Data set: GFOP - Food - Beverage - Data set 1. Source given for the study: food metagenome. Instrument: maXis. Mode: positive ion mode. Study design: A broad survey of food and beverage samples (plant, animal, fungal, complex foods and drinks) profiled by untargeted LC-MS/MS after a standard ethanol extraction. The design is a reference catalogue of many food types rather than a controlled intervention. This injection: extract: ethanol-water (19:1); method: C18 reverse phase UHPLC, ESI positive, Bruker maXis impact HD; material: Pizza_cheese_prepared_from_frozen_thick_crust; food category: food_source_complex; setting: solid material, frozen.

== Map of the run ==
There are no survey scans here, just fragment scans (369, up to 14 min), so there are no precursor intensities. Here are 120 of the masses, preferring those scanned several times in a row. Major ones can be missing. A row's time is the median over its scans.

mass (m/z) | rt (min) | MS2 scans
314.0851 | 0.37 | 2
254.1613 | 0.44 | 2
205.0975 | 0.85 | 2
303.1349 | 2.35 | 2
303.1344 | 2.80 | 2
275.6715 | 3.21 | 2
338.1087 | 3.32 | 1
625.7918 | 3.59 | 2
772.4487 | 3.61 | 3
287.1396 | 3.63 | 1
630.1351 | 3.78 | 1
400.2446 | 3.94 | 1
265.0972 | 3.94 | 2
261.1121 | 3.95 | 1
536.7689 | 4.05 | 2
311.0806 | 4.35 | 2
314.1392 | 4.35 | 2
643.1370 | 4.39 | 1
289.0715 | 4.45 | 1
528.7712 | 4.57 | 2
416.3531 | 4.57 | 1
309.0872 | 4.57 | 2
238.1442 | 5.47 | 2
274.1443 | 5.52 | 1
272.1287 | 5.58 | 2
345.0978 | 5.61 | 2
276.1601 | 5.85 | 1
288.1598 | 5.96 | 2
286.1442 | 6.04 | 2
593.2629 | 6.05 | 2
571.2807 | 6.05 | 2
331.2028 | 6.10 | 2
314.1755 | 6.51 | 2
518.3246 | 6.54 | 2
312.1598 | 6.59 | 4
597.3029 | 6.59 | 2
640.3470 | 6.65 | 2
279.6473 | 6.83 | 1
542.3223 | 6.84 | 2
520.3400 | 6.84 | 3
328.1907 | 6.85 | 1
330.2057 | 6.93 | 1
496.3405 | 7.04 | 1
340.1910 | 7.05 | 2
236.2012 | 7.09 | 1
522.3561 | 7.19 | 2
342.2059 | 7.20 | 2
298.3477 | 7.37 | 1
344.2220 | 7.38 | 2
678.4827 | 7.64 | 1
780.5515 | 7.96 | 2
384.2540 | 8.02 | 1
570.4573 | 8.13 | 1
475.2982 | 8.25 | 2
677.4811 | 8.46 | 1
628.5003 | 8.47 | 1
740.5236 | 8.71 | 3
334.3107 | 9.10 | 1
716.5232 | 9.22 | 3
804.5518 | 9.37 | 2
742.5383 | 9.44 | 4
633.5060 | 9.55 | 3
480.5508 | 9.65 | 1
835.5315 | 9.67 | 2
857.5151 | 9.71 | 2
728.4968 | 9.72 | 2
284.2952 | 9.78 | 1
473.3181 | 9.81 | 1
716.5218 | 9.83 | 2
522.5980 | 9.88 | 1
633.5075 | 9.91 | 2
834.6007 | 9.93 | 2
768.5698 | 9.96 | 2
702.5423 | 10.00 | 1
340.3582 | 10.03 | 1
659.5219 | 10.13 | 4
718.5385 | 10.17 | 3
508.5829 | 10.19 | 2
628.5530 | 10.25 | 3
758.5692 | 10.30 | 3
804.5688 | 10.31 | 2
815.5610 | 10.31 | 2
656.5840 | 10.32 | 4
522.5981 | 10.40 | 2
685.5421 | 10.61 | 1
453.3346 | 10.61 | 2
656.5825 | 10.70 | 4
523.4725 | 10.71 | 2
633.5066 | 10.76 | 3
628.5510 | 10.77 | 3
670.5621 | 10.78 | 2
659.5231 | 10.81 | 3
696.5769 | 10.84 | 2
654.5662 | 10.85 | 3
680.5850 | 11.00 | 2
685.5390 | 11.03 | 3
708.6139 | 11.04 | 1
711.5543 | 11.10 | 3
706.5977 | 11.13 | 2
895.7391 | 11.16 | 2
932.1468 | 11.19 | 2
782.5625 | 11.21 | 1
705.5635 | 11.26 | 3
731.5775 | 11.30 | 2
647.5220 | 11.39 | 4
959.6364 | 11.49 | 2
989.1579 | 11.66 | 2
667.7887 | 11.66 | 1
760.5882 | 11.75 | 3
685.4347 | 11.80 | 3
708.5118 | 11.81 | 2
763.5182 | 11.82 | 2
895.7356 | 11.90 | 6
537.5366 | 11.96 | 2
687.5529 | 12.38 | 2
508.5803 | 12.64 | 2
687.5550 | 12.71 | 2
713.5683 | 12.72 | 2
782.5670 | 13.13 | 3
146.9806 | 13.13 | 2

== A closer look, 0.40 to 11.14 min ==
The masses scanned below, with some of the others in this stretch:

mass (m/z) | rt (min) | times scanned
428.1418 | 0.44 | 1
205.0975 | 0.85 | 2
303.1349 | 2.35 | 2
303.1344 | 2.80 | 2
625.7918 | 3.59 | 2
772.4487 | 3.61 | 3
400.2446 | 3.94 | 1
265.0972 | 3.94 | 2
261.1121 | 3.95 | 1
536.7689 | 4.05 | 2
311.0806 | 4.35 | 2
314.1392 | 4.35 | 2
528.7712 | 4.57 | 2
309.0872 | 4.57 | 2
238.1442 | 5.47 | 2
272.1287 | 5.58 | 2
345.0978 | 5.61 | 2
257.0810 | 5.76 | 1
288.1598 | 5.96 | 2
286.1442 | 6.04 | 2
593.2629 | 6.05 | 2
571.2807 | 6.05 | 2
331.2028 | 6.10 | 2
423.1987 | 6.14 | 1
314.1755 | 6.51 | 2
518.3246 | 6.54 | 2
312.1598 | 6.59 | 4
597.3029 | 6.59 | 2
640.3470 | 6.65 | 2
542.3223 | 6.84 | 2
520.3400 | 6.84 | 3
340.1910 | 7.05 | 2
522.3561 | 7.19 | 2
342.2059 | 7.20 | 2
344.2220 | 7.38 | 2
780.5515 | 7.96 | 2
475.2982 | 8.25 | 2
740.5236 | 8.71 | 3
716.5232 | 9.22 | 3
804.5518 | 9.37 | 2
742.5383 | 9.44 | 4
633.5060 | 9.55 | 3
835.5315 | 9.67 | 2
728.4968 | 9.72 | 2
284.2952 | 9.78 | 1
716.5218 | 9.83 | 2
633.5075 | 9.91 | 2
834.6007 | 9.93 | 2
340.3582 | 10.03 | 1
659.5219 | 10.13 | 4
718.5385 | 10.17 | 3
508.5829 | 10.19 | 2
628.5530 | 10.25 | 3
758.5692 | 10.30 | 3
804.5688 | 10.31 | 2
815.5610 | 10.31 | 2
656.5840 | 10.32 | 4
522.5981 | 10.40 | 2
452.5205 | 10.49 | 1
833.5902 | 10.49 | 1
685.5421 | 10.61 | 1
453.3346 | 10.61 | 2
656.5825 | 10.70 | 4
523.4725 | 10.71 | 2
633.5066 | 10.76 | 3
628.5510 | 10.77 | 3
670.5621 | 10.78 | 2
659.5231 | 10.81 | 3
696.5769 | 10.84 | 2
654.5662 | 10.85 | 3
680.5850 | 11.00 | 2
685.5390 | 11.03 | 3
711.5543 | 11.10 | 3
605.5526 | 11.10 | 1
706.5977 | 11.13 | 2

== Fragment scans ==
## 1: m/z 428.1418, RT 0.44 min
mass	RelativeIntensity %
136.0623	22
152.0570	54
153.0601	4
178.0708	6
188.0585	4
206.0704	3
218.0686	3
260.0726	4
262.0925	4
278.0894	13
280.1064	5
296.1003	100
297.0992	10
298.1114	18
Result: Likely formula C16H21N5O9 ([M+H]+, ion C16H22N5O9+). Estimated probability 0.84.
Fragment ions: m/z 296.1003 C11H14N5O5+; m/z 260.0726 C5H14N3O9+; m/z 178.0708 C6H12NO5+; m/z 152.0570 C5H6N5O+; m/z 136.0623 C5H6N5+

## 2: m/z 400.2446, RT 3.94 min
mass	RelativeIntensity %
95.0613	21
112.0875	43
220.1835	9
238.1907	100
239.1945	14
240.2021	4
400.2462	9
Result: Precursor loses C6H10O5 to 238.1907. Low-mass fragments fit 95.0613 C5H7N2+. No formula scored well. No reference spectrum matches.

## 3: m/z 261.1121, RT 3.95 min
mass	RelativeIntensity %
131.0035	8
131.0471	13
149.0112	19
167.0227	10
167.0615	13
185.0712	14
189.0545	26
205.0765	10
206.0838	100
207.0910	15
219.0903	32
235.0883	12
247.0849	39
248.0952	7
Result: Composition C15H17O4+; not identified further. This scan alone may not settle the call. Some main peaks are unassigned, so the spectrum may be mixed.

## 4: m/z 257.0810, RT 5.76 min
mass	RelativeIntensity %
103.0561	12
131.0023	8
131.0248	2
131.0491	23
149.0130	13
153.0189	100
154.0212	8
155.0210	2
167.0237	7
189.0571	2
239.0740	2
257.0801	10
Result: [M+H]+ of C15H12O4; a weak lead is Pinocembrin, O=C1CC(c2ccccc2)Oc2cc(O)cc(O)c21 or something close to it. This scan alone may not settle the call. Estimated probability 0.60.
Structure candidates for C15H12O4 [M+H]+, most likely first: 0.38 Pinocembrin, O=C1CC(c2ccccc2)Oc2cc(O)cc(O)c21; 0.12 Pinocembrin chalcone, O=C(C=Cc1ccccc1)c1c(O)cc(O)cc1O; 0.50 something else
Fragment ions: m/z 257.0801 C15H13O4+ (precursor); m/z 153.0189 C7H5O4+; m/z 131.0491 C9H7O+

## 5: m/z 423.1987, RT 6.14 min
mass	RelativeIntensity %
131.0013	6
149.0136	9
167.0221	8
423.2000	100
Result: Ion formula probably C20H32NaO8+. This ion alone may not settle the call.

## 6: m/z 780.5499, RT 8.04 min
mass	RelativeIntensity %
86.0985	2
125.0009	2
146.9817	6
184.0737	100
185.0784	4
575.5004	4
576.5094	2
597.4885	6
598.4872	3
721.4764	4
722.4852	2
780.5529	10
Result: Ion formula probably C42H80NNaO8P+. Estimated probability 0.62. Class: Glycerophospholipids.
Fragment ions: m/z 780.5529 C42H80NNaO8P+ (precursor); m/z 721.4764 C39H71NaO8P+ (loss of C3H9N); m/z 575.5004 C35H68NaO4+; m/z 146.9817 C2H5NaO4P+

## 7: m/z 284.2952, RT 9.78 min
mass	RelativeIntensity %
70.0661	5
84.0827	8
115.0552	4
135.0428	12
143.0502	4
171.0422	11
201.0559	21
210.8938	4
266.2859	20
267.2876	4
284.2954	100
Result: Likely formula C18H37NO ([M+H]+, ion C18H38NO+).

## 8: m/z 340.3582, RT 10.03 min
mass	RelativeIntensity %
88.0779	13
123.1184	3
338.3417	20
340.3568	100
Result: Composition C22H46NO+; not identified further.

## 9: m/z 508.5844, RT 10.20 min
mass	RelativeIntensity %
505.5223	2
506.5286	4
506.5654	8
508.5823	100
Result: Ion formula probably C35H74N+. This scan alone may not settle the call.

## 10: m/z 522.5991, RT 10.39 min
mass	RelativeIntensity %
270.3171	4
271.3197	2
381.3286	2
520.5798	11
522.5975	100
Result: Ion formula probably C36H76N+.

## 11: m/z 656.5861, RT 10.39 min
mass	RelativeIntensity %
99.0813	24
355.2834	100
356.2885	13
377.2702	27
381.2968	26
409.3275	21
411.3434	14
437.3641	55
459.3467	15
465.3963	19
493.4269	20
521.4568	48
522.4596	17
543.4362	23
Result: Composition C39H78NO6+; not identified further. Some main peaks are unassigned, so the spectrum may be mixed.

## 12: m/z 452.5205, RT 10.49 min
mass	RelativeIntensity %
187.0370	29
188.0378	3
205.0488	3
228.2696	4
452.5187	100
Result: Ion formula probably C31H66N+. This scan alone may not settle the call.

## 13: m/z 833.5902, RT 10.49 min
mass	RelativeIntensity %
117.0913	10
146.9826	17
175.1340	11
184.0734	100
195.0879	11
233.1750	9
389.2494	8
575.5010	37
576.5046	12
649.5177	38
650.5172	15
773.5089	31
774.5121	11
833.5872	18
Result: Tentatively the lipid PC 40:7 (C48H82NO8P, [M+H]+). The selected precursor is its M+1 isotope peak. Estimated probability 0.55.

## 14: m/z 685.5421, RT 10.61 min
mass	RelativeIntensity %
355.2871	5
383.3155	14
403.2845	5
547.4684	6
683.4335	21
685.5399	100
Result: Ion formula probably C43H73O6+.

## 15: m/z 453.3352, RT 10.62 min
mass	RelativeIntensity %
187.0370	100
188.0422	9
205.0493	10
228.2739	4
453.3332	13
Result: Ion formula probably C28H46NaO3+. Estimated probability 0.58.
Structure candidates for C28H46O3 [M+Na]+, most likely first: 0.11 Cc1c(O)cc2c(c1C=O)OC(C)(CCCC(C)CCCC(C)CCCC(C)C)CC2; 0.10 Cc1cc(O)c(C=O)c2c1OC(C)(CCCC(C)CCCC(C)CCCC(C)C)CC2; 0.06 CC(=O)c1c(O)ccc2c1OC(C)(CCCC(C)CCCC(C)CCCC(C)C)CC2; 0.04 CC(=O)c1cc2c(cc1O)OC(C)(CCCC(C)CCCC(C)CCCC(C)C)CC2; 0.69 something else
Fragment ions: m/z 453.3332 C28H46NaO3+ (precursor); m/z 187.0370 C9H8NaO3+

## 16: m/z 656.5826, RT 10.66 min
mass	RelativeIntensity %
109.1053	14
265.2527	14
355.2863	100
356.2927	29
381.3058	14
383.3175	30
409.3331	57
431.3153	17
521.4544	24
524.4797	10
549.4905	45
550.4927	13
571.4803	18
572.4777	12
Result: Likely formula C39H74O6 ([M+NH4]+, ion C39H78NO6+).

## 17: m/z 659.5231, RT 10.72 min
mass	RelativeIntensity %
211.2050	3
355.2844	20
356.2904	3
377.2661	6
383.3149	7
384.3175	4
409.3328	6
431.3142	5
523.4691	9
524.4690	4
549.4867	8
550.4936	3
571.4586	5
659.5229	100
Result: Ion formula probably C39H72NaO6+.
Fragment ions: m/z 659.5229 C39H72NaO6+ (precursor); m/z 523.4691 C31H64NaO4+; m/z 431.3142 C25H44NaO4+; m/z 409.3328 C25H45O4+; m/z 377.2661 C21H38NaO4+

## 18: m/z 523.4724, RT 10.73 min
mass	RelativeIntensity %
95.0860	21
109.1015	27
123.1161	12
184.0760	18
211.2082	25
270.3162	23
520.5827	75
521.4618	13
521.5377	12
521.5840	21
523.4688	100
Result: Low-mass fragments fit 109.1015 C8H13+, 95.0860 C7H11+. No formula scored well. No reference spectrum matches.

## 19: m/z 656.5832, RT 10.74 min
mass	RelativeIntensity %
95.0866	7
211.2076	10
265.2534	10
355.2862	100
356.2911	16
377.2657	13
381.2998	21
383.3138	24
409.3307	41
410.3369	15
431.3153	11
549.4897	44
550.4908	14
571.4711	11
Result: Likely formula C39H74O6 ([M+NH4]+, ion C39H78NO6+).

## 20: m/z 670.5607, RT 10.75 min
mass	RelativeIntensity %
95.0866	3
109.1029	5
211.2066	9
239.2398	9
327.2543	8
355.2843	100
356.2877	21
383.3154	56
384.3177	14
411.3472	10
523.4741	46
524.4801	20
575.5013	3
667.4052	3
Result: Likely formula C39H72O7 ([M+NH4]+, ion C39H76NO7+). Estimated probability 0.93.
Fragment ions: m/z 523.4741 C33H63O4+; m/z 411.3472 C25H47O4+; m/z 383.3154 C23H43O4+; m/z 355.2843 C21H39O4+; m/z 327.2543 C19H35O4+; m/z 211.2066 C14H27O+

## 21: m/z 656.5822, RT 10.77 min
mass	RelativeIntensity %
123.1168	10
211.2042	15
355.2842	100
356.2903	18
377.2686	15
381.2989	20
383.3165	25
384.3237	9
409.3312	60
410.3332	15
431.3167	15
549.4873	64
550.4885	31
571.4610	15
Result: Likely formula C39H74O6 ([M+NH4]+, ion C39H78NO6+). Some main peaks are unassigned, so the spectrum may be mixed.

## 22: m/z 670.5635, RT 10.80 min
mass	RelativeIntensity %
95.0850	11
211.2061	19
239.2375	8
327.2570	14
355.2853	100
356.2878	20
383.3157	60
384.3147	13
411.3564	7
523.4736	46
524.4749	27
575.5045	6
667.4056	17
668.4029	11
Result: Likely formula C39H72O7 ([M+NH4]+, ion C39H76NO7+). Estimated probability 0.92. Class: Glycerolipids.
Fragment ions: m/z 575.5045 C37H67O4+; m/z 523.4736 C33H63O4+; m/z 383.3157 C23H43O4+; m/z 355.2853 C21H39O4+; m/z 327.2570 C22H33NO+•; m/z 239.2375 C16H31O+; m/z 211.2061 C14H27O+; m/z 95.0850 C7H11+

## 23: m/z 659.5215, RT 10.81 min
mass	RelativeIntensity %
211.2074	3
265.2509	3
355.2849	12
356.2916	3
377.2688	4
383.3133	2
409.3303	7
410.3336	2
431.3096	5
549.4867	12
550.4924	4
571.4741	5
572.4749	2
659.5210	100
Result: Ion formula probably C39H72NaO6+.
Fragment ions: m/z 659.5210 C39H72NaO6+ (precursor); m/z 409.3303 C23H46NaO4+; m/z 383.3133 C21H44NaO4+; m/z 265.2509 C16H34NaO+; m/z 211.2074 C14H27O+

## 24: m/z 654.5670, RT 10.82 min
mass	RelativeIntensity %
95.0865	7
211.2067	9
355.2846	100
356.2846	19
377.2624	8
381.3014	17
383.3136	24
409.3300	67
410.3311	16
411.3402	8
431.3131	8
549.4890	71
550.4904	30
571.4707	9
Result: Ion formula probably C39H76NO6+.
Fragment ions: m/z 549.4890 C35H65O4+; m/z 381.3014 C23H41O4+; m/z 355.2846 C21H39O4+; m/z 211.2067 C14H27O+; m/z 95.0865 C7H11+

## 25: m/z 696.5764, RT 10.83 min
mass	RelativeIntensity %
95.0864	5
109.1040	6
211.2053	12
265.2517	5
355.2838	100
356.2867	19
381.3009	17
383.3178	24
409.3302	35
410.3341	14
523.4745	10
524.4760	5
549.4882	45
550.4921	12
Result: Ion formula probably C41H78NO7+.
Fragment ions: m/z 549.4882 C35H65O4+; m/z 523.4745 C33H63O4+; m/z 383.3178 C23H43O4+; m/z 381.3009 C23H41O4+; m/z 355.2838 C21H39O4+; m/z 211.2053 C14H27O+; m/z 95.0864 C7H11+

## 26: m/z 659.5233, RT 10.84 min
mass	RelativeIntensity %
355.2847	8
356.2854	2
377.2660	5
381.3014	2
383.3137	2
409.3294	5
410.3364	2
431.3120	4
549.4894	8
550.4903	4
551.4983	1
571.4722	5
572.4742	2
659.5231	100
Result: Ion formula probably C39H72NaO6+.
Fragment ions: m/z 659.5231 C39H72NaO6+ (precursor); m/z 409.3294 C23H46NaO4+; m/z 383.3137 C21H44NaO4+; m/z 381.3014 C23H41O4+; m/z 377.2660 C21H38NaO4+

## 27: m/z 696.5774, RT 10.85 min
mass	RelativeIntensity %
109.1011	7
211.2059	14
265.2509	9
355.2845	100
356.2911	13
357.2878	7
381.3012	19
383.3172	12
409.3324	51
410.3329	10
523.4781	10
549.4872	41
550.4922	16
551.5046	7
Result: Ion formula probably C41H78NO7+.
Fragment ions: m/z 551.5046 C35H67O4+; m/z 549.4872 C35H65O4+; m/z 409.3324 C25H45O4+; m/z 383.3172 C23H43O4+; m/z 381.3012 C23H41O4+; m/z 355.2845 C21H39O4+; m/z 211.2059 C14H27O+; m/z 109.1011 C8H13+

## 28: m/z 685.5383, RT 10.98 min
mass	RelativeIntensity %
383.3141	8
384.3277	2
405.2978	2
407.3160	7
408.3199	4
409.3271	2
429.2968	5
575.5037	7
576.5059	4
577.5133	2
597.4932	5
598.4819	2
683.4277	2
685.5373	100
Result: Ion formula probably C41H74NaO6+.
Fragment ions: m/z 685.5373 C41H74NaO6+ (precursor); m/z 429.2968 C25H42NaO4+; m/z 405.2978 C23H42NaO4+; m/z 383.3141 C21H44NaO4+

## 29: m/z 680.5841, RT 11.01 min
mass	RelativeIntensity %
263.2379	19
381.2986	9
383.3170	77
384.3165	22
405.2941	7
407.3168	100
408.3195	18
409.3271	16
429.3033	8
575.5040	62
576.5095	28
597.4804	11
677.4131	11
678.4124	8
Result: Ion formula probably C41H78NO6+.
Fragment ions: m/z 575.5040 C37H67O4+; m/z 407.3168 C25H43O4+; m/z 383.3170 C23H43O4+; m/z 263.2379 C18H31O+

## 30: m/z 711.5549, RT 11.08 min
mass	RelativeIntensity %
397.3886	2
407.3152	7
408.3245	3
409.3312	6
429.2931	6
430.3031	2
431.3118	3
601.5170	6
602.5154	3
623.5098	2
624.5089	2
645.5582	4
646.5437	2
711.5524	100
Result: Composition C43H76NaO6+; not identified further. This ion alone may not settle the call.

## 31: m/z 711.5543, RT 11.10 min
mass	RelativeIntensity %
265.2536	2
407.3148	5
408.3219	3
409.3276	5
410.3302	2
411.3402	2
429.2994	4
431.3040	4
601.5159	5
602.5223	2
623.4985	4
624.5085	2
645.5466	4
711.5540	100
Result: Composition C43H76NaO6+; not identified further. This ion alone may not settle the call.

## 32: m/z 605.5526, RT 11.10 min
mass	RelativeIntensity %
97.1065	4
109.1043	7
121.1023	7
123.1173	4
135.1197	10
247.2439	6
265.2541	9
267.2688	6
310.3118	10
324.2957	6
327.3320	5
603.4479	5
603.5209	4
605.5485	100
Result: Composition C39H73O4+; not identified further.

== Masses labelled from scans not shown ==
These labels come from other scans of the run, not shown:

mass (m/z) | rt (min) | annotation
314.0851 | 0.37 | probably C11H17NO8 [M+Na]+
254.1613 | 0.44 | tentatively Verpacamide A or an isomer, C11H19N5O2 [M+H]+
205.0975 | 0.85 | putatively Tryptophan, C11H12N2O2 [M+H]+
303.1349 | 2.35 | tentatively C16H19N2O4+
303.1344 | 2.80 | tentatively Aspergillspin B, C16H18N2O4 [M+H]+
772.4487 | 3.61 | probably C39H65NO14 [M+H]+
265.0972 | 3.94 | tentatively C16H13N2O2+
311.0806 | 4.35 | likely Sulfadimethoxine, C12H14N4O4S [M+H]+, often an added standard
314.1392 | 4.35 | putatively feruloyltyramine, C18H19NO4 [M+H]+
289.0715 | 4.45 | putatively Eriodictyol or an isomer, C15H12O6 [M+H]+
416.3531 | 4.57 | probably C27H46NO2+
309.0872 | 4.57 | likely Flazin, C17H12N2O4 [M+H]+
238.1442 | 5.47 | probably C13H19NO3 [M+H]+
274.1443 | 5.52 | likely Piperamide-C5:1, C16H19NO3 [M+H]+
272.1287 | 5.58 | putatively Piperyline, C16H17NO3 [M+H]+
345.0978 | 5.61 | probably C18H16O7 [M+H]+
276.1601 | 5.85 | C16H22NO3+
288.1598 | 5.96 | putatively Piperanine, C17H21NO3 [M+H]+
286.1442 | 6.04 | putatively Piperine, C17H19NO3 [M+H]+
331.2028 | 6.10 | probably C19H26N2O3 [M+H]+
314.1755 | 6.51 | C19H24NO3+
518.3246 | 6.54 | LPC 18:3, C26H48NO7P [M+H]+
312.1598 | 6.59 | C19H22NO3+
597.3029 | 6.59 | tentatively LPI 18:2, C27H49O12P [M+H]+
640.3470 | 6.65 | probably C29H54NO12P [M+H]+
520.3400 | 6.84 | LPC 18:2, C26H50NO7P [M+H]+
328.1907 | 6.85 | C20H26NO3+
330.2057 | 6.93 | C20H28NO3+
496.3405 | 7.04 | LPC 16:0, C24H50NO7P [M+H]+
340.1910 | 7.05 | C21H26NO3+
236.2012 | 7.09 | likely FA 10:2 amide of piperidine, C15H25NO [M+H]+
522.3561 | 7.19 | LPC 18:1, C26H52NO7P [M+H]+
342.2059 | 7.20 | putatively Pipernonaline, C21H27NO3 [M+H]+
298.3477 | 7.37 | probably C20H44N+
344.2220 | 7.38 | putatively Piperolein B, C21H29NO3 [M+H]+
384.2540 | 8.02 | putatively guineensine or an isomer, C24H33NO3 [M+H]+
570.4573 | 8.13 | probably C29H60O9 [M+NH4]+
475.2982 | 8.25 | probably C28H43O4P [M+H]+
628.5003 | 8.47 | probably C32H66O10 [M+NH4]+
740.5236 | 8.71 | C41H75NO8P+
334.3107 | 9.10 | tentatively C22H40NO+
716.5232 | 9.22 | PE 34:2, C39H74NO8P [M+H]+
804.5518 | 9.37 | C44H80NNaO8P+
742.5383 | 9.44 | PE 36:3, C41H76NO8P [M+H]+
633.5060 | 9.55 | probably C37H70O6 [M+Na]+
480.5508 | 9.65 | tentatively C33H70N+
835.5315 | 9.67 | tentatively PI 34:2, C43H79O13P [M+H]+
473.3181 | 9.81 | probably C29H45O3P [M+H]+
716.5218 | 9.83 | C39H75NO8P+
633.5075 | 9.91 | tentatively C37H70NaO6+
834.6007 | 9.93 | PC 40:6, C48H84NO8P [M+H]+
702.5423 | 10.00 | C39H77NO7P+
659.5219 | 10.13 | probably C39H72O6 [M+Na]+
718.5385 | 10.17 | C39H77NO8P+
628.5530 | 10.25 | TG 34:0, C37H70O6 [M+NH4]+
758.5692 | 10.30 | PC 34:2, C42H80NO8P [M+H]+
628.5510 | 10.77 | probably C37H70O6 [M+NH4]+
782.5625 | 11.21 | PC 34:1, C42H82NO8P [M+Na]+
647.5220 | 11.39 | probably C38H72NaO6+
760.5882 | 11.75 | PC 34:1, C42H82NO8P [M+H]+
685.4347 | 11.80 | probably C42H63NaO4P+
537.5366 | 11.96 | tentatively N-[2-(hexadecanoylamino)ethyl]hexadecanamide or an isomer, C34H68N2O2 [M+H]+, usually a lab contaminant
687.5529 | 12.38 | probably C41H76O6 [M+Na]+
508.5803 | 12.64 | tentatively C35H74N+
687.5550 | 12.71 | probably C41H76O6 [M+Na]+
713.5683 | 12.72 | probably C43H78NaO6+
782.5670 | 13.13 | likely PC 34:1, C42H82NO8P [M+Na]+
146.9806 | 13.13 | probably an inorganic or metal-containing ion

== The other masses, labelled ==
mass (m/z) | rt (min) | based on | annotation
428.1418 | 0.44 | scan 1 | probably C16H21N5O9 [M+H]+
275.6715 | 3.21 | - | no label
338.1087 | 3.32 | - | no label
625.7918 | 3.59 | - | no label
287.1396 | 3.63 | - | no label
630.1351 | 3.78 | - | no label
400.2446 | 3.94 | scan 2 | no label
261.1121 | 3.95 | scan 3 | probably C15H17O4+ (the spectrum may be mixed)
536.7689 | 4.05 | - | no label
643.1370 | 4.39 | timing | probably [2M+Na]+ of the molecule that gives 311.0806 (likely Sulfadimethoxine), often an added standard
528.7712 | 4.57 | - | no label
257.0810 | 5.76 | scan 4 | tentatively Pinocembrin or an isomer, C15H12O4 [M+H]+
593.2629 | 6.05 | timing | probably [2M+Na]+ of the molecule that gives 286.1442 (putatively Piperine)
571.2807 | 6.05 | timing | probably [2M+H]+ of the molecule that gives 286.1442 (putatively Piperine)
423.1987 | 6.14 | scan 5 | tentatively C20H32NaO8+
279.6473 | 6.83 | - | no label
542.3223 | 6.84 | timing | probably [M+Na]+ of the molecule that gives 520.3400 (LPC 18:2)
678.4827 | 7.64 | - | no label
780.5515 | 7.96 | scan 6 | tentatively C42H80NNaO8P+
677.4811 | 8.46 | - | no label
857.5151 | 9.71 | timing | probably [M+Na]+ of the molecule that gives 835.5315 (tentatively PI 34:2)
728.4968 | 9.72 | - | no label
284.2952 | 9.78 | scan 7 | probably C18H37NO [M+H]+
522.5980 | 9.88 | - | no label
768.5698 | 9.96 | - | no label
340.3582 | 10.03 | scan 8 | probably C22H46NO+
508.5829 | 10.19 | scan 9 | tentatively C35H74N+
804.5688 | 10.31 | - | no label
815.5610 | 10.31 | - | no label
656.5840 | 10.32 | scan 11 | probably C39H78NO6+ (the spectrum may be mixed)
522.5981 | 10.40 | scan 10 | tentatively C36H76N+
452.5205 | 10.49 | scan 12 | tentatively C31H66N+
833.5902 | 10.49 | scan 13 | perhaps an isotope peak of C48H83NO8P+
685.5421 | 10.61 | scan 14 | tentatively C43H73O6+
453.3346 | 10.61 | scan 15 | tentatively C28H46NaO3+
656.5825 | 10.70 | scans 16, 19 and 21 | probably C39H74O6 [M+NH4]+
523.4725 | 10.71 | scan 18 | no label
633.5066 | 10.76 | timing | probably [M+Na]+ of the molecule that gives 628.5510 (C37H70O6)
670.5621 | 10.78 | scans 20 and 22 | probably C39H72O7 [M+NH4]+
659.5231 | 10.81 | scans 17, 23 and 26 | tentatively C39H72NaO6+
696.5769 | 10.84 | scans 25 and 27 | tentatively C41H78NO7+
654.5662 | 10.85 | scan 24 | tentatively C39H76NO6+
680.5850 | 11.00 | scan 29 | tentatively C41H78NO6+
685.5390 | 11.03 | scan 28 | tentatively C41H74NaO6+
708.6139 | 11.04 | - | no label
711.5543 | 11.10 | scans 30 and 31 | probably C43H76NaO6+
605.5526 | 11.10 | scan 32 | probably C39H73O4+
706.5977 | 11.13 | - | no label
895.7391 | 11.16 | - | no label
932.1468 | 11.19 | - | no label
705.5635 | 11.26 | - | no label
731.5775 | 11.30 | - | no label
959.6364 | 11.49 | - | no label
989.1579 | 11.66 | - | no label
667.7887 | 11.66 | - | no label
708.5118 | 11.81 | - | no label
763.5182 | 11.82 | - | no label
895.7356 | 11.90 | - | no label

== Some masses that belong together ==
- At 4.35 min, 2 masses probably come from one molecule, likely Sulfadimethoxine (C12H14N4O4S), often an added standard: 311.0806 [M+H]+ and 643.1370 [2M+Na]+.
- At 6.04 min, 3 masses probably come from one molecule, putatively Piperine (C17H19NO3): 286.1442 [M+H]+, 571.2807 [2M+H]+ and 593.2629 [2M+Na]+.
- At 6.84 min, 2 masses probably come from one molecule, LPC 18:2 (C26H50NO7P): 520.3400 [M+H]+ and 542.3223 [M+Na]+.
- At 9.67 min, 2 masses probably come from one molecule, tentatively PI 34:2 (C43H79O13P): 835.5315 [M+H]+ and 857.5151 [M+Na]+.
- At 10.77 min, 2 masses probably come from one molecule, C37H70O6: 628.5510 [M+NH4]+ and 633.5066 [M+Na]+.